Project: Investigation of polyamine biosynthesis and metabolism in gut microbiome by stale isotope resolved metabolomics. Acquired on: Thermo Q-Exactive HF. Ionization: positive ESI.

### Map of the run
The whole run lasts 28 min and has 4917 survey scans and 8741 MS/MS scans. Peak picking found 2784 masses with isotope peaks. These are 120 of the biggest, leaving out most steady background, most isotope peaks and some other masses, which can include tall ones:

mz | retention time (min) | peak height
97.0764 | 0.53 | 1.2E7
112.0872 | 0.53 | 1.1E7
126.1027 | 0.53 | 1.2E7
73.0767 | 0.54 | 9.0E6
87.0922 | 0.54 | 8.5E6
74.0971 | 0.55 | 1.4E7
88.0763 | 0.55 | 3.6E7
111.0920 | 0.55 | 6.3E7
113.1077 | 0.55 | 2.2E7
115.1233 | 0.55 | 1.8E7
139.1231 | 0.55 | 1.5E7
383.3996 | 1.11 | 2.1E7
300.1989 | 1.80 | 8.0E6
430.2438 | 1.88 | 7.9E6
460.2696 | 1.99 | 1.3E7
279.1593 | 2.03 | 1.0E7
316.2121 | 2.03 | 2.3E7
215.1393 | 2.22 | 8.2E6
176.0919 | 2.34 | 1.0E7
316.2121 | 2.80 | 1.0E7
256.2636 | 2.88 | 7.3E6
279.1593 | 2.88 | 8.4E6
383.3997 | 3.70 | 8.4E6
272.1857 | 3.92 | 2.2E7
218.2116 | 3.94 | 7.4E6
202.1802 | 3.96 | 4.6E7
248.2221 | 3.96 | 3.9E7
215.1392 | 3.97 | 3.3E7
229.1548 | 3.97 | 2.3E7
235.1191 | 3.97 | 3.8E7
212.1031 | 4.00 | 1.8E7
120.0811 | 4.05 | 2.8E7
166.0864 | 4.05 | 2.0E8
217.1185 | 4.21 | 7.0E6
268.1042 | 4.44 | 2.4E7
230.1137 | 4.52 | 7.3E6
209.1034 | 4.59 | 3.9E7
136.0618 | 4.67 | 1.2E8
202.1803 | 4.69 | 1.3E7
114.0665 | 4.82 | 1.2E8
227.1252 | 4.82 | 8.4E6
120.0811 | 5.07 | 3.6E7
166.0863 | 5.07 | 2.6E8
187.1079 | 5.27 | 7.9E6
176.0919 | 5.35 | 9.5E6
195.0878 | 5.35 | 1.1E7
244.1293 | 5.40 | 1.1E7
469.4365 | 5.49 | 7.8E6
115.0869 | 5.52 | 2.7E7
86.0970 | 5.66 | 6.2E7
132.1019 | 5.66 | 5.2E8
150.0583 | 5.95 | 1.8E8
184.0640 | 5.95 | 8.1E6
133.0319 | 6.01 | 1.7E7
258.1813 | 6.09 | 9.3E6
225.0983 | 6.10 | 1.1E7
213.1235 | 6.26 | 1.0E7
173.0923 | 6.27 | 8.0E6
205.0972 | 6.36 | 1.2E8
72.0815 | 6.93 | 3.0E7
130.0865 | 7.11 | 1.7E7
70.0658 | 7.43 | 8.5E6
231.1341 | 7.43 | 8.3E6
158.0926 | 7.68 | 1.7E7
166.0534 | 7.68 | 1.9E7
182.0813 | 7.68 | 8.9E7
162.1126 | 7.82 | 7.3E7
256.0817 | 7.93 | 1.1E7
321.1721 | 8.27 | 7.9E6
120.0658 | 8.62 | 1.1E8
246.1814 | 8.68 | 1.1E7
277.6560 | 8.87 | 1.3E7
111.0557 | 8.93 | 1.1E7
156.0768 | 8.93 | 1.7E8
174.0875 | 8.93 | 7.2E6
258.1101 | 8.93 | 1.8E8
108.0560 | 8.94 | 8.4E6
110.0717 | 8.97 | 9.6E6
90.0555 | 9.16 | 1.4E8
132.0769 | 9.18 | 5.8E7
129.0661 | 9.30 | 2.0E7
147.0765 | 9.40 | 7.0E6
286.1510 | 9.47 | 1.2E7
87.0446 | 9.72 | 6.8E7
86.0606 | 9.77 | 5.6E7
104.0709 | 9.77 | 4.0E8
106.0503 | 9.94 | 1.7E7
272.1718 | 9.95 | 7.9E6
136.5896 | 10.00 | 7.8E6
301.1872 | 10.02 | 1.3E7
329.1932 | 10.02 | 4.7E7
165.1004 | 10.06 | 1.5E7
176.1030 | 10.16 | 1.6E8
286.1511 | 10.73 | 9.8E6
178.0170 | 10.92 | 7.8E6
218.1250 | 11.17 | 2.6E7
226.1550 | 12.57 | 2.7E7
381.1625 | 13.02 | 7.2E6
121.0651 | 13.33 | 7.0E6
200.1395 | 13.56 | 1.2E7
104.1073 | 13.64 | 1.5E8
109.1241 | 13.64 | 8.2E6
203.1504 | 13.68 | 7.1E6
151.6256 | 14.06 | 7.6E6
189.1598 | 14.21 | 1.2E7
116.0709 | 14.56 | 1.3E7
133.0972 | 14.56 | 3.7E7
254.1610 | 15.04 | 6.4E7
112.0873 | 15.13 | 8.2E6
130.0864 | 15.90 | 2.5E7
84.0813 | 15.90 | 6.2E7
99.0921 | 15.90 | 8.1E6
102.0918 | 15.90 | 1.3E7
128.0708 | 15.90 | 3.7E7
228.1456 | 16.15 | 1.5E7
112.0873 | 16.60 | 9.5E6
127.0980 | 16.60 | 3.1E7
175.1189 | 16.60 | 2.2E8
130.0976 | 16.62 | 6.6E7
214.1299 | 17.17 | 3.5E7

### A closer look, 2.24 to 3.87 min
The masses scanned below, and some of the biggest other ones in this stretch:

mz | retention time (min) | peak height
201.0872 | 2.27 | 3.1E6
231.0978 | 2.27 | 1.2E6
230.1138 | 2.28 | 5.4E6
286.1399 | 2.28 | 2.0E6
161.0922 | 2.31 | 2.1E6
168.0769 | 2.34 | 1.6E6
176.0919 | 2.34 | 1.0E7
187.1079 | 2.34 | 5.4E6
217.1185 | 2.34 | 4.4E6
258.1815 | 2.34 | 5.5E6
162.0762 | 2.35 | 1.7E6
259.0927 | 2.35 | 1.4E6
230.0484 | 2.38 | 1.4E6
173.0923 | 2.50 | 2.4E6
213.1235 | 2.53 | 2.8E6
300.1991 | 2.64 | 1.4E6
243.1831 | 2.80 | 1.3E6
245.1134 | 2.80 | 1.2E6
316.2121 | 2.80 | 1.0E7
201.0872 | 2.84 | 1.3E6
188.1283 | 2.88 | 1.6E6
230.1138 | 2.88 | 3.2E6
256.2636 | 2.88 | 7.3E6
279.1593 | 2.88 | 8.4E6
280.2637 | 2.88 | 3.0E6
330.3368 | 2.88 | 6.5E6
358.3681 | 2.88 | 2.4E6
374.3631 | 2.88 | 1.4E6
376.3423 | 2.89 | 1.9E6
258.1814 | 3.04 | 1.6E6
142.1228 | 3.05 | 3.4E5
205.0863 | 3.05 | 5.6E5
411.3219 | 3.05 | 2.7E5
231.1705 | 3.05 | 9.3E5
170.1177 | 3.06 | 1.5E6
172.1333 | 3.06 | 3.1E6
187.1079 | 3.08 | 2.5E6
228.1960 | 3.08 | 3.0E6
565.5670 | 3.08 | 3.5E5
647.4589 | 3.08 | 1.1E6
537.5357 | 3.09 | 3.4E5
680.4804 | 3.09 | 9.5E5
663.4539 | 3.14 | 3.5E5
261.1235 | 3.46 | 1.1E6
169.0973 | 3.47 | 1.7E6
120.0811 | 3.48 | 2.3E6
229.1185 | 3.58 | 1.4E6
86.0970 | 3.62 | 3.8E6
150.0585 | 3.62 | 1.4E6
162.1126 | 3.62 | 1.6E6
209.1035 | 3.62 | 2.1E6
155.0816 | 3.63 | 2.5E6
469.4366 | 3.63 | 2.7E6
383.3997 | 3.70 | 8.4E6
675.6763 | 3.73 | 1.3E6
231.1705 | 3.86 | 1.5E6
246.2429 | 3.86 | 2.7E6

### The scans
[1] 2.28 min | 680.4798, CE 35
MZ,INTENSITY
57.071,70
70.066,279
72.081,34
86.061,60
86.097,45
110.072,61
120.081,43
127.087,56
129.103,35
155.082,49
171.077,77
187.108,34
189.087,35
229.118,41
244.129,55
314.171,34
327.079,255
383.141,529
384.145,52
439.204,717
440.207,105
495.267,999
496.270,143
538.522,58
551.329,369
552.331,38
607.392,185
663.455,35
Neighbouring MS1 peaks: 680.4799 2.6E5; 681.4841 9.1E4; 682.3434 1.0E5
Composition C42H67NO4P+; not identified further. Estimated probability 0.94. Class: Organic phosphoric acids and derivatives.
Fragment ions:
  57.071 C4H9+
  327.079 C18H16O4P+
  383.141 C22H24O4P+
  439.204 C26H32O4P+
  495.267 C30H40O4P+
  551.329 C34H48O4P+
  607.392 C38H56O4P+

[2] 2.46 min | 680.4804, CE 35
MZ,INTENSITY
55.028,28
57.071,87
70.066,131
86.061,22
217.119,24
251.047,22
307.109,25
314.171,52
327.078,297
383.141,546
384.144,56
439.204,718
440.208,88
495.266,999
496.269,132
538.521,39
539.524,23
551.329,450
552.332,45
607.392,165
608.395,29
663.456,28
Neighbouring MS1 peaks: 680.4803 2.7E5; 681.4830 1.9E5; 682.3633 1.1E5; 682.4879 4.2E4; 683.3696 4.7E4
[M+NH4]+ of C42H63O4P, probably Tris(2,4-di-tert-butylphenyl)phosphate, CC(C)(C)c1ccc(OP(=O)(Oc2ccc(C(C)(C)C)cc2C(C)(C)C)Oc2ccc(C(C)(C)C)cc2C(C)(C)C)c(C(C)(C)C)c1. Estimated probability 0.83. Class: Organic phosphoric acids and derivatives.
Fragment ions:
  57.071 C4H9+
  327.078 C18H16O4P+
  383.141 C22H24O4P+
  439.204 C26H32O4P+
  495.266 C30H40O4P+
  551.329 C34H48O4P+
  607.392 C38H56O4P+
Chance of each structure for C42H63O4P [M+NH4]+:
  Tris(2,4-di-tert-butylphenyl)phosphate, CC(C)(C)c1ccc(OP(=O)(Oc2ccc(C(C)(C)C)cc2C(C)(C)C)Oc2ccc(C(C)(C)C)cc2C(C)(C)C)c(C(C)(C)C)c1 0.83
  not listed 0.17

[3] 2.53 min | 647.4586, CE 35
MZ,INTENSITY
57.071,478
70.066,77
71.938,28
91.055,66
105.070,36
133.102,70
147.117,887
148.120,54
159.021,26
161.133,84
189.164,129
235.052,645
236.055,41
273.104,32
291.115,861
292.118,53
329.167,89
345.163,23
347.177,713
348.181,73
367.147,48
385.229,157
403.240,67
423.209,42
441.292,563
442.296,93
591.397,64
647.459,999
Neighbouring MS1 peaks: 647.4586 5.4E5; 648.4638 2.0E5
Ion C42H64O3P+, likely [M+H]+ of C42H63O3P; structure open. Estimated probability 0.95. Class: Benzene and substituted derivatives.
Fragment ions:
  57.071 C4H9+
  91.055 C7H7+
  105.070 C8H9+
  133.102 C10H13+
  147.117 C11H15+
  161.133 C12H17+
  189.164 C14H21+
  235.052 C12H12O3P+
  291.115 C16H20O3P+
  347.177 C20H28O3P+
  367.147 C22H24O3P+
  403.240 C24H36O3P+
  423.209 C26H32O3P+
  591.397 C38H56O3P+
  647.459 C42H64O3P+ (precursor)

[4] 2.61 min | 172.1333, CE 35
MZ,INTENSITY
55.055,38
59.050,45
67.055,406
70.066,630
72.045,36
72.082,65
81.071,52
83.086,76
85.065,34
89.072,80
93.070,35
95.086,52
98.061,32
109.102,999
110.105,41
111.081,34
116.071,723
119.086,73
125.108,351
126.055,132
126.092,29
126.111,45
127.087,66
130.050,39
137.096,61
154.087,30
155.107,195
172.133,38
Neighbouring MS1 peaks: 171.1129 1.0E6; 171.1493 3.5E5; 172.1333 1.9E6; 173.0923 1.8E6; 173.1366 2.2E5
Composition C9H18NO2+; not identified further. Estimated probability 0.99.
Fragment ions:
  59.050 C3H7O+
  67.055 C5H7+
  70.066 C4H8N+
  72.082 C4H10N+
  81.071 C6H9+
  83.086 C6H11+
  95.086 C7H11+
  109.102 C8H13+
  116.071 C5H10NO2+
  119.086 C9H11+
  137.096 C9H13O+
  155.107 C9H15O2+
  172.133 C9H18NO2+ (precursor)

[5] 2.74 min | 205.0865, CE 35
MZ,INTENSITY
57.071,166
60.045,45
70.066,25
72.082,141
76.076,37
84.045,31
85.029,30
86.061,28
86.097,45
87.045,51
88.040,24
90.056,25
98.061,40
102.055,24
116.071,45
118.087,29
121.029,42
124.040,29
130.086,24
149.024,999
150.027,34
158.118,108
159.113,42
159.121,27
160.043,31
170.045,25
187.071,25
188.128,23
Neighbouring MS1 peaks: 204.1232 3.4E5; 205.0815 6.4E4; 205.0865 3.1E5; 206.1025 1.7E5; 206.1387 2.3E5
Best ion formula, uncertain: C12H13O3+. Estimated probability 0.86.
Fragment ions:
  57.071 C4H9+
  87.045 C4H7O2+
  121.029 C7H5O2+
  149.024 C8H5O3+

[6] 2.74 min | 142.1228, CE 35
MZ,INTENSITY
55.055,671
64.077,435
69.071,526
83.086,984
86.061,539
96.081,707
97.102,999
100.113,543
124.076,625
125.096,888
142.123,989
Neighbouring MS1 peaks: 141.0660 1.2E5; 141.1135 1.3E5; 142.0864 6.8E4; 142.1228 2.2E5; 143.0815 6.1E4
Composition C8H16NO+; not identified further. Estimated probability 1.00.
Fragment ions:
  55.055 C4H7+
  69.071 C5H9+
  83.086 C6H11+
  86.061 C4H8NO+
  96.081 C6H10N+
  97.102 C7H13+
  100.113 C6H14N+
  125.096 C8H13O+
  142.123 C8H16NO+ (precursor)

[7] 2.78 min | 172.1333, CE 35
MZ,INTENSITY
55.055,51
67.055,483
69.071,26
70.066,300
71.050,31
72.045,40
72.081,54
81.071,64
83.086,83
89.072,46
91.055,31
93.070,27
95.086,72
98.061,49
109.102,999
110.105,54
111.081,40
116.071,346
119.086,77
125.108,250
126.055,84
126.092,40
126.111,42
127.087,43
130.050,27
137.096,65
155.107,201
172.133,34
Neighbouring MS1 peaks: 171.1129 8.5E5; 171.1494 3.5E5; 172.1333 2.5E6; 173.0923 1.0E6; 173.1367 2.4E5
Composition C9H18NO2+; not identified further. Estimated probability 0.99.
Fragment ions:
  55.055 C4H7+
  67.055 C5H7+
  70.066 C4H8N+
  72.081 C4H10N+
  81.071 C6H9+
  83.086 C6H11+
  95.086 C7H11+
  98.061 C5H8NO+
  109.102 C8H13+
  111.081 C7H11O+
  116.071 C5H10NO2+
  119.086 C9H11+
  126.092 C7H12NO+
  137.096 C9H13O+
  155.107 C9H15O2+
  172.133 C9H18NO2+ (precursor)

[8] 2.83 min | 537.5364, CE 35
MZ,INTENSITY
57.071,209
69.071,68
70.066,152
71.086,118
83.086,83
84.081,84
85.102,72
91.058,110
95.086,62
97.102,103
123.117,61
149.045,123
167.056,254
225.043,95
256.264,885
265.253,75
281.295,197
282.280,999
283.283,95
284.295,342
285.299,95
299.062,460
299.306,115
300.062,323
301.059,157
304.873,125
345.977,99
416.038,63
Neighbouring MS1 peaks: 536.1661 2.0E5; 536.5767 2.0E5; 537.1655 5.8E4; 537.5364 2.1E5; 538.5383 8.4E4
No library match. Formula: undetermined. By mass alone: 149.045 C5H9O5+, 123.117 C9H15+, 97.102 C7H13+, 95.086 C7H11+, 85.102 C6H13+, 84.081 C5H10N+, 83.086 C6H11+, 71.086 C5H11+, 69.071 C5H9+.

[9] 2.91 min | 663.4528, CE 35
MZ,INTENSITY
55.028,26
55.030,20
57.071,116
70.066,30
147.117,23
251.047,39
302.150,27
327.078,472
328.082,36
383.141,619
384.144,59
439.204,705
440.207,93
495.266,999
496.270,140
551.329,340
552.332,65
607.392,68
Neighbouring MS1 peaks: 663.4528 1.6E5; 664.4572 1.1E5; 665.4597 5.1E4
This mass peaks at the same time as that of scan 2, and together they fit one molecule, C42H63O4P, as [M+NH4]+ there and [M+H]+ here. [M+H]+ of C42H63O4P; probably Tris(2,4-di-tert-butylphenyl)phosphate, CC(C)(C)c1ccc(OP(=O)(Oc2ccc(C(C)(C)C)cc2C(C)(C)C)Oc2ccc(C(C)(C)C)cc2C(C)(C)C)c(C(C)(C)C)c1 or a near isomer. Estimated probability 0.78. Class: Organic phosphoric acids and derivatives.
Fragment ions:
  57.071 C4H9+
  327.078 C18H16O4P+
  383.141 C22H24O4P+
  439.204 C26H32O4P+
  495.266 C30H40O4P+
  551.329 C34H48O4P+
  607.392 C38H56O4P+
Chance of each structure for C42H63O4P [M+H]+:
  Tris(2,4-di-tert-butylphenyl)phosphate, CC(C)(C)c1ccc(OP(=O)(Oc2ccc(C(C)(C)C)cc2C(C)(C)C)Oc2ccc(C(C)(C)C)cc2C(C)(C)C)c(C(C)(C)C)c1 0.38
  tris(3,5-ditert-butylphenyl) phosphate, CC(C)(C)c1cc(OP(=O)(Oc2cc(C(C)(C)C)cc(C(C)(C)C)c2)Oc2cc(C(C)(C)C)cc(C(C)(C)C)c2)cc(C(C)(C)C)c1 0.05
  tris[2-(2,4,4-trimethylpentan-2-yl)phenyl] phosphate, CC(C)(C)CC(C)(C)c1ccccc1OP(=O)(Oc1ccccc1C(C)(C)CC(C)(C)C)Oc1ccccc1C(C)(C)CC(C)(C)C 0.05
  not listed 0.52

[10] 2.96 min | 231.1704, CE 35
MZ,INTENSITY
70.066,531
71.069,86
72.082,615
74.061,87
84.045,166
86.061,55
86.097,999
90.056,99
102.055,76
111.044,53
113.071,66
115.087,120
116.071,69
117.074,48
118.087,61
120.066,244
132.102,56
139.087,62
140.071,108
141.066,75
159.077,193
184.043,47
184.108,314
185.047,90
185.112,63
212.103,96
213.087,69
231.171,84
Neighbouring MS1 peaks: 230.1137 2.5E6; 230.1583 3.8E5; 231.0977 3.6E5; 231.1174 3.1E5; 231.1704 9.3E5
Ion C11H23N2O3+, likely [M+H]+ of C11H22N2O3; structure open. Estimated probability 0.78. Class: Carboxylic acids and derivatives.
Fragment ions:
  70.066 C4H8N+
  72.082 C4H10N+
  74.061 C3H8NO+
  84.045 C4H6NO+
  86.061 C4H8NO+
  86.097 C5H12N+
  90.056 C3H8NO2+
  102.055 C4H8NO2+
  111.044 C6H7O2+
  113.071 C5H9N2O+
  115.087 C5H11N2O+
  116.071 C5H10NO2+
  118.087 C5H12NO2+
  120.066 C4H10NO3+
  132.102 C6H14NO2+
  159.077 C6H11N2O3+
  231.171 C11H23N2O3+ (precursor)
Chance of each structure for C11H22N2O3 [M+H]+:
  Leucylvaline, CC(C)CC(N)C(=O)NC(C(=O)O)C(C)C 0.05
  Valylleucine, CC(C)CC(NC(=O)C(N)C(C)C)C(=O)O 0.04
  H-Ile-Val-OH, CCC(C)C(N)C(=O)NC(C(=O)O)C(C)C 0.03
  not listed 0.88

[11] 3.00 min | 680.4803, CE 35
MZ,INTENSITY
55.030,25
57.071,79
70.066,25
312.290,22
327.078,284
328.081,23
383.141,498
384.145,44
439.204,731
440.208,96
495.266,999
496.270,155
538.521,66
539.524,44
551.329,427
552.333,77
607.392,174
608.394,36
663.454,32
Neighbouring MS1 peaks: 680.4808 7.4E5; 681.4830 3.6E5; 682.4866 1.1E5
[M+NH4]+ of C42H63O4P, probably Tris(2,4-di-tert-butylphenyl)phosphate, CC(C)(C)c1ccc(OP(=O)(Oc2ccc(C(C)(C)C)cc2C(C)(C)C)Oc2ccc(C(C)(C)C)cc2C(C)(C)C)c(C(C)(C)C)c1. Estimated probability 0.84. Class: Organic phosphoric acids and derivatives.
Fragment ions:
  57.071 C4H9+
  327.078 C18H16O4P+
  383.141 C22H24O4P+
  439.204 C26H32O4P+
  495.266 C30H40O4P+
  551.329 C34H48O4P+
  607.392 C38H56O4P+
Chance of each structure for C42H63O4P [M+NH4]+:
  Tris(2,4-di-tert-butylphenyl)phosphate, CC(C)(C)c1ccc(OP(=O)(Oc2ccc(C(C)(C)C)cc2C(C)(C)C)Oc2ccc(C(C)(C)C)cc2C(C)(C)C)c(C(C)(C)C)c1 0.84
  not listed 0.16

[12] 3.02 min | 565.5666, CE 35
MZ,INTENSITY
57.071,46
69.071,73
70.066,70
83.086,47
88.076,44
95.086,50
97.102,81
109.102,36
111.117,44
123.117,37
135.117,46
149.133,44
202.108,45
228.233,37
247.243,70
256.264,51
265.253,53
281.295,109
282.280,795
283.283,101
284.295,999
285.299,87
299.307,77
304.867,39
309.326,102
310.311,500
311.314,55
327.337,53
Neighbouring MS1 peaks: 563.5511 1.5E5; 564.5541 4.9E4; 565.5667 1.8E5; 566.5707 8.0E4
Tentatively N-[2-(hexadecanoylamino)ethyl]octadecanamide, CCCCCCCCCCCCCCCCCC(=O)NCCNC(=O)CCCCCCCCCCCCCCC or a related isomer (C36H72N2O2, [M+H]+). This scan alone may not settle the call. Estimated probability 0.69.
Fragment ions:
  57.071 C4H9+
  69.071 C5H9+
  70.066 C4H8N+
  83.086 C6H11+
  88.076 C4H10NO+
  95.086 C7H11+
  97.102 C7H13+
  111.117 C8H15+
  135.117 C10H15+
  149.133 C11H17+
  247.243 C18H31+
  256.264 C16H34NO+
  265.253 C18H33O+
  281.295 C18H37N2+
  282.280 C18H36NO+
  284.295 C18H38NO+
  299.307 C18H39N2O+
  310.311 C20H40NO+
  327.337 C20H43N2O+

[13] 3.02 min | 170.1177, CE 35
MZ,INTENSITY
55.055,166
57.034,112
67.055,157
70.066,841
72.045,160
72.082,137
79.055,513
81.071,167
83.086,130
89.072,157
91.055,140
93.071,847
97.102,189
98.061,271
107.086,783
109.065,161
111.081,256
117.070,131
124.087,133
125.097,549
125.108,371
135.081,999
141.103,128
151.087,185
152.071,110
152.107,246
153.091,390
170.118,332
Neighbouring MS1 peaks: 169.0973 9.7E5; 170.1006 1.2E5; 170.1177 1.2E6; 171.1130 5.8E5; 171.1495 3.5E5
Composition C9H16NO2+; not identified further. Estimated probability 1.00.
Fragment ions:
  55.055 C4H7+
  57.034 C3H5O+
  67.055 C5H7+
  70.066 C4H8N+
  72.045 C3H6NO+
  72.082 C4H10N+
  79.055 C6H7+
  81.071 C6H9+
  83.086 C6H11+
  91.055 C7H7+
  93.071 C7H9+
  97.102 C7H13+
  98.061 C5H8NO+
  107.086 C8H11+
  109.065 C7H9O+
  111.081 C7H11O+
  117.070 C9H9+
  125.097 C8H13O+
  135.081 C9H11O+
  152.107 C9H14NO+
  153.091 C9H13O2+
  170.118 C9H16NO2+ (precursor)

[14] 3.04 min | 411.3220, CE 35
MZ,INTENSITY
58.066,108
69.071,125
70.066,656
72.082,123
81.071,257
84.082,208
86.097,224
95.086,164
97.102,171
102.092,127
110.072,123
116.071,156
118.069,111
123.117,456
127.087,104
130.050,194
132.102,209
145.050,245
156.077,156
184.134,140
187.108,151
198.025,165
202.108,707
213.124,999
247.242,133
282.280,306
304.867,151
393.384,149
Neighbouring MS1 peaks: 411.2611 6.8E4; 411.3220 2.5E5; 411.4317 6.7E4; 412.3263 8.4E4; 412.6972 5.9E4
Best ion formula, uncertain: C23H43N2O4+. Estimated probability 0.50.
Fragment ions:
  58.066 C3H8N+
  69.071 C5H9+
  70.066 C4H8N+
  72.082 C4H10N+
  81.071 C6H9+
  84.082 C5H10N+
  86.097 C5H12N+
  95.086 C7H11+
  97.102 C7H13+
  102.092 C5H12NO+
  116.071 C5H10NO2+
  123.117 C9H15+
  127.087 C6H11N2O+
  130.050 C5H8NO3+
  132.102 C6H14NO2+
  145.050 C6H9O4+
  184.134 C10H18NO2+
  187.108 C8H15N2O3+
  202.108 C9H16NO4+
  213.124 C10H17N2O3+
  247.242 C18H31+
  282.280 C18H36NO+

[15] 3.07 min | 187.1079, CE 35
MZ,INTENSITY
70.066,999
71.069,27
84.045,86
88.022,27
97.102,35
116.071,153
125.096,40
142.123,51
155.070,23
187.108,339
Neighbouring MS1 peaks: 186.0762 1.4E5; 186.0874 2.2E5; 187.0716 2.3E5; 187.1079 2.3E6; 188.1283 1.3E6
Composition C8H15N2O3+; not identified further. Estimated probability 1.00. Class: Carboxylic acids and derivatives.
Fragment ions:
  70.066 C4H8N+
  84.045 C4H6NO+
  116.071 C5H10NO2+
  187.108 C8H15N2O3+ (precursor)

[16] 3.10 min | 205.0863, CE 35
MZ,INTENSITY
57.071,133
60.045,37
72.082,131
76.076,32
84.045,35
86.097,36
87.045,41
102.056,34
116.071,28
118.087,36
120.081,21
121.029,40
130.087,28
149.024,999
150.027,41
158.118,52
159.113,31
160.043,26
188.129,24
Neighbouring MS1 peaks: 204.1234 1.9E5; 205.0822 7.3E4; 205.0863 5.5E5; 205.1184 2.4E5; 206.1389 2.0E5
Composition C12H13O3+; not identified further. Estimated probability 0.98.
Fragment ions:
  57.071 C4H9+
  87.045 C4H7O2+
  149.024 C8H5O3+
Chance of each structure for C12H14O4 [M+H-H2O]+:
  Diethyl phthalate, CCOC(=O)c1ccccc1C(=O)OCC 0.22
  Monobutyl phthalate, CCCCOC(=O)c1ccccc1C(=O)O 0.08
  not listed 0.70

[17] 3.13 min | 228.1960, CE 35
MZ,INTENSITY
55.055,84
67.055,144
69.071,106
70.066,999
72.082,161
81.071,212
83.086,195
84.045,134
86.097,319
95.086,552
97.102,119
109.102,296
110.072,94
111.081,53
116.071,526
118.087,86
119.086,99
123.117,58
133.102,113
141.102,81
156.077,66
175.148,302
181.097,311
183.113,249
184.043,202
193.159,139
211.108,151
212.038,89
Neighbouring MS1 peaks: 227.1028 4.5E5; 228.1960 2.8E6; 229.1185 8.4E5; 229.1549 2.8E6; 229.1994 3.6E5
Composition C13H26NO2+; not identified further. Estimated probability 0.99.
Fragment ions:
  55.055 C4H7+
  67.055 C5H7+
  69.071 C5H9+
  70.066 C4H8N+
  72.082 C4H10N+
  81.071 C6H9+
  83.086 C6H11+
  84.045 C4H6NO+
  86.097 C5H12N+
  95.086 C7H11+
  97.102 C7H13+
  109.102 C8H13+
  111.081 C7H11O+
  116.071 C5H10NO2+
  118.087 C5H12NO2+
  119.086 C9H11+
  123.117 C9H15+
  133.102 C10H13+
  175.148 C13H19+
  193.159 C13H21O+

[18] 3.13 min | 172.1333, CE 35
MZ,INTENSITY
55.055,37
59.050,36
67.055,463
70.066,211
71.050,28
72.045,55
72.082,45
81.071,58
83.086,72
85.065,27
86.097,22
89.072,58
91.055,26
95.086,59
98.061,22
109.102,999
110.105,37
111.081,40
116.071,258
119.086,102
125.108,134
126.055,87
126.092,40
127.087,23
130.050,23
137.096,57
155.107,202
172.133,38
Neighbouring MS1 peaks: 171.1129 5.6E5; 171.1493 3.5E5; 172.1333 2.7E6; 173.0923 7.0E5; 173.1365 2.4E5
Composition C9H18NO2+; not identified further. Estimated probability 0.99.
Fragment ions:
  67.055 C5H7+
  70.066 C4H8N+
  72.045 C3H6NO+
  72.082 C4H10N+
  81.071 C6H9+
  83.086 C6H11+
  95.086 C7H11+
  109.102 C8H13+
  111.081 C7H11O+
  116.071 C5H10NO2+
  119.086 C9H11+
  126.092 C7H12NO+
  137.096 C9H13O+
  155.107 C9H15O2+
  172.133 C9H18NO2+ (precursor)

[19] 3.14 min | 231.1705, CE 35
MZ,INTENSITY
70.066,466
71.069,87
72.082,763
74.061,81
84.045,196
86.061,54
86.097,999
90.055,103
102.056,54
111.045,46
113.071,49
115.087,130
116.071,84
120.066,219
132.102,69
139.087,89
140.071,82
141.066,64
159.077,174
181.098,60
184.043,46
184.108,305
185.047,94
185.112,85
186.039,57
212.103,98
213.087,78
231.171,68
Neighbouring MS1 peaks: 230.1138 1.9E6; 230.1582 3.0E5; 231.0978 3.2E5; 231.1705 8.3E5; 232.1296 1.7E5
Ion C11H23N2O3+, likely [M+H]+ of C11H22N2O3; structure open. Estimated probability 0.80. Class: Carboxylic acids and derivatives.
Fragment ions:
  70.066 C4H8N+
  72.082 C4H10N+
  74.061 C3H8NO+
  84.045 C4H6NO+
  86.061 C4H8NO+
  86.097 C5H12N+
  90.055 C3H8NO2+
  102.056 C4H8NO2+
  111.045 C6H7O2+
  113.071 C5H9N2O+
  115.087 C5H11N2O+
  116.071 C5H10NO2+
  120.066 C4H10NO3+
  132.102 C6H14NO2+
  159.077 C6H11N2O3+
  231.171 C11H23N2O3+ (precursor)
Chance of each structure for C11H22N2O3 [M+H]+:
  Valylleucine, CC(C)CC(NC(=O)C(N)C(C)C)C(=O)O 0.04
  Leucylvaline, CC(C)CC(N)C(=O)NC(C(=O)O)C(C)C 0.04
  H-Ile-Val-OH, CCC(C)C(N)C(=O)NC(C(=O)O)C(C)C 0.04
  not listed 0.88

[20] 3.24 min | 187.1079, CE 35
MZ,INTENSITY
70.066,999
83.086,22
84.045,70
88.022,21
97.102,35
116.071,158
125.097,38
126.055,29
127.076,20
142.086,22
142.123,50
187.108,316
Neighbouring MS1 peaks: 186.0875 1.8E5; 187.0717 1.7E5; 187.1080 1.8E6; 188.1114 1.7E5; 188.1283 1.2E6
Composition C8H15N2O3+; not identified further. Estimated probability 1.00. Class: Carboxylic acids and derivatives. Possibly formed in the source.
Fragment ions:
  70.066 C4H8N+
  84.045 C4H6NO+
  116.071 C5H10NO2+
  187.108 C8H15N2O3+ (precursor)

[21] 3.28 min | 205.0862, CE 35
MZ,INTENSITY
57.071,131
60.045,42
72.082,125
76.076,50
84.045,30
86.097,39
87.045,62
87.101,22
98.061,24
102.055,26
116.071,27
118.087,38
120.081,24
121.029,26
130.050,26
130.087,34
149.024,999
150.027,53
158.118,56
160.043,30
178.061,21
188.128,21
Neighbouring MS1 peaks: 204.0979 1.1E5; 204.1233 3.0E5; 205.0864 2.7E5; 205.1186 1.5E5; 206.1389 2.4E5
Composition C12H13O3+; not identified further. Estimated probability 0.99.
Fragment ions:
  57.071 C4H9+
  87.045 C4H7O2+
  149.024 C8H5O3+
Chance of each structure for C12H14O4 [M+H-H2O]+:
  Diethyl phthalate, CCOC(=O)c1ccccc1C(=O)OCC 0.10
  Monobutyl phthalate, CCCCOC(=O)c1ccccc1C(=O)O 0.08
  not listed 0.82

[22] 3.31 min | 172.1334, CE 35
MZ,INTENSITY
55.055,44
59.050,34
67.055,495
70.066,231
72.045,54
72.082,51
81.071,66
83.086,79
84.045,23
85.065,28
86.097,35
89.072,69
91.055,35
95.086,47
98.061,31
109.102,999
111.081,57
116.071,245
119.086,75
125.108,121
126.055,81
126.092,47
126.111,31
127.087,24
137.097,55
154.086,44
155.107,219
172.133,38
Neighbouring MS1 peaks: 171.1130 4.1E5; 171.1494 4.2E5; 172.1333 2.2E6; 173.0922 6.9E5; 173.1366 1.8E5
Composition C9H18NO2+; not identified further. Estimated probability 0.99.
Fragment ions:
  55.055 C4H7+
  67.055 C5H7+
  70.066 C4H8N+
  72.045 C3H6NO+
  72.082 C4H10N+
  81.071 C6H9+
  83.086 C6H11+
  95.086 C7H11+
  109.102 C8H13+
  111.081 C7H11O+
  116.071 C5H10NO2+
  119.086 C9H11+
  126.092 C7H12NO+
  137.097 C9H13O+
  155.107 C9H15O2+
  172.133 C9H18NO2+ (precursor)

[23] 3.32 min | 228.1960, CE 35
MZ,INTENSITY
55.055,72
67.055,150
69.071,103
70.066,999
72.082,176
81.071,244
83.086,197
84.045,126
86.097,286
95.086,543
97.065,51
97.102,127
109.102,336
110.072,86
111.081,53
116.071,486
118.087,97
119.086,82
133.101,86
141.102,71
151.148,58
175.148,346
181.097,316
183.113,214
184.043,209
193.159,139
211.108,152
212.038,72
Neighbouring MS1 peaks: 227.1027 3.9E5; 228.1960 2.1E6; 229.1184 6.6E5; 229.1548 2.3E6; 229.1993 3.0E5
Composition C13H26NO2+; not identified further. Estimated probability 0.99.
Fragment ions:
  55.055 C4H7+
  67.055 C5H7+
  69.071 C5H9+
  70.066 C4H8N+
  72.082 C4H10N+
  81.071 C6H9+
  83.086 C6H11+
  84.045 C4H6NO+
  86.097 C5H12N+
  95.086 C7H11+
  97.065 C6H9O+
  97.102 C7H13+
  109.102 C8H13+
  111.081 C7H11O+
  116.071 C5H10NO2+
  118.087 C5H12NO2+
  119.086 C9H11+
  133.101 C10H13+
  151.148 C11H19+
  175.148 C13H19+
  193.159 C13H21O+

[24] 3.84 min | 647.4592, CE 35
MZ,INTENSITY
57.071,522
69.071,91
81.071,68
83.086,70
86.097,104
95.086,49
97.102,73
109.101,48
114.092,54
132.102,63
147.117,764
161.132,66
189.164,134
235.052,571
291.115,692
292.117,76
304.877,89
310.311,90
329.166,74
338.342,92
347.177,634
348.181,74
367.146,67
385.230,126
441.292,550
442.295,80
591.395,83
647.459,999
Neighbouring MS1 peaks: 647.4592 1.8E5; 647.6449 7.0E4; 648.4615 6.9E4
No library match. Formula: undetermined. By mass alone: 147.117 C11H15+, 132.102 C6H14NO2+, 114.092 C6H12NO+, 109.101 C8H13+, 97.102 C7H13+, 95.086 C7H11+, 86.097 C5H12N+, 83.086 C6H11+, 81.071 C6H9+, 69.071 C5H9+.

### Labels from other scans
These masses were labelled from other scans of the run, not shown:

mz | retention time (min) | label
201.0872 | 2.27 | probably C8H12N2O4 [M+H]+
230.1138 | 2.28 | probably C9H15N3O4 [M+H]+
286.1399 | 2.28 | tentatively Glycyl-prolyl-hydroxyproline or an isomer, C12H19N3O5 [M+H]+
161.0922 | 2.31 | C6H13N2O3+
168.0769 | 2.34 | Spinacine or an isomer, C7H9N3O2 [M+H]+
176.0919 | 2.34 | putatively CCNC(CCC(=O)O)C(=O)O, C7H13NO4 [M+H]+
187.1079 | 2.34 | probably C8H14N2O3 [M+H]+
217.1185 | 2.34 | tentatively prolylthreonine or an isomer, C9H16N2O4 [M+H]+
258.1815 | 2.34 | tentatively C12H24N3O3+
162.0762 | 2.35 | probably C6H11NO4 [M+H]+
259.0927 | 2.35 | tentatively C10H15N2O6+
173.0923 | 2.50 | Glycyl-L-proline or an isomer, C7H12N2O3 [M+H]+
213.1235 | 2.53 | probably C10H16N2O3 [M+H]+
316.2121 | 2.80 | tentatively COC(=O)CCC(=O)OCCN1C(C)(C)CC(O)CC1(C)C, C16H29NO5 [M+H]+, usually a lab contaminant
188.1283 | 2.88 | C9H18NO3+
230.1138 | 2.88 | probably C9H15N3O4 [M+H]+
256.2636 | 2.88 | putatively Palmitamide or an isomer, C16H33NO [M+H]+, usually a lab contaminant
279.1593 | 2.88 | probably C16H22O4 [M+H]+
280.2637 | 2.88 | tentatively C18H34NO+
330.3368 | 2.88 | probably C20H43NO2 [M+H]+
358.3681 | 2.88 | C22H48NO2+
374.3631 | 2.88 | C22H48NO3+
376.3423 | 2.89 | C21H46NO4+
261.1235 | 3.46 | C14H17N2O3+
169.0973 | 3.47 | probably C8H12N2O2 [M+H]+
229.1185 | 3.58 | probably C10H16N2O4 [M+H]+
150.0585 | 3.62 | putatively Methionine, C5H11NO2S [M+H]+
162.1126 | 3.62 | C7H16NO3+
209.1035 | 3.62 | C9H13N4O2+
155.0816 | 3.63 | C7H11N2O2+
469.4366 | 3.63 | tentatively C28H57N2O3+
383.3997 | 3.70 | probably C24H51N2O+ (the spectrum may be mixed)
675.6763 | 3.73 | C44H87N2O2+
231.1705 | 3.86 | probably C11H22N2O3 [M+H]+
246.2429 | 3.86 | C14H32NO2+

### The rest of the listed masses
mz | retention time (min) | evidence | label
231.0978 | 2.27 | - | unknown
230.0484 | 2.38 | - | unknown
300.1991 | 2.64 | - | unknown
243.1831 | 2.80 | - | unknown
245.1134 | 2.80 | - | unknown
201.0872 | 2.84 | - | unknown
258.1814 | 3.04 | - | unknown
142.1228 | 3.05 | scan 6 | C8H16NO+
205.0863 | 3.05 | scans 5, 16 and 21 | tentatively C12H13O3+
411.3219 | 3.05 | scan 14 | tentatively C23H43N2O4+
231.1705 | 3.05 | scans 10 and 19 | probably C11H22N2O3 [M+H]+
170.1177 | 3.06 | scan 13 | C9H16NO2+
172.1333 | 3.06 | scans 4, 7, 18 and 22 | C9H18NO2+
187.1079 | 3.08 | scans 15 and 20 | C8H15N2O3+
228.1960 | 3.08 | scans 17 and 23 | C13H26NO2+
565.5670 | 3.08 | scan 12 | tentatively N-[2-(hexadecanoylamino)ethyl]octadecanamide or an isomer, C36H72N2O2 [M+H]+, usually a lab contaminant
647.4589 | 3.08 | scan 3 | probably C42H63O3P [M+H]+
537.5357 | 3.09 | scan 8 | unknown
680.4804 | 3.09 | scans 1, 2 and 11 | likely Tris(2,4-di-tert-butylphenyl)phosphate, C42H63O4P [M+NH4]+, usually a lab contaminant
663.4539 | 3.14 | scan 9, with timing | probably [M+H]+ of the molecule that gives 680.4804 (likely Tris(2,4-di-tert-butylphenyl)phosphate), usually a lab contaminant
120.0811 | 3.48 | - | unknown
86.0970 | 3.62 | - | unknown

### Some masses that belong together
- At 3.09 min, 2 masses probably come from one molecule, likely Tris(2,4-di-tert-butylphenyl)phosphate (C42H63O4P), usually a lab contaminant: 680.4804 [M+NH4]+ and 663.4539 [M+H]+.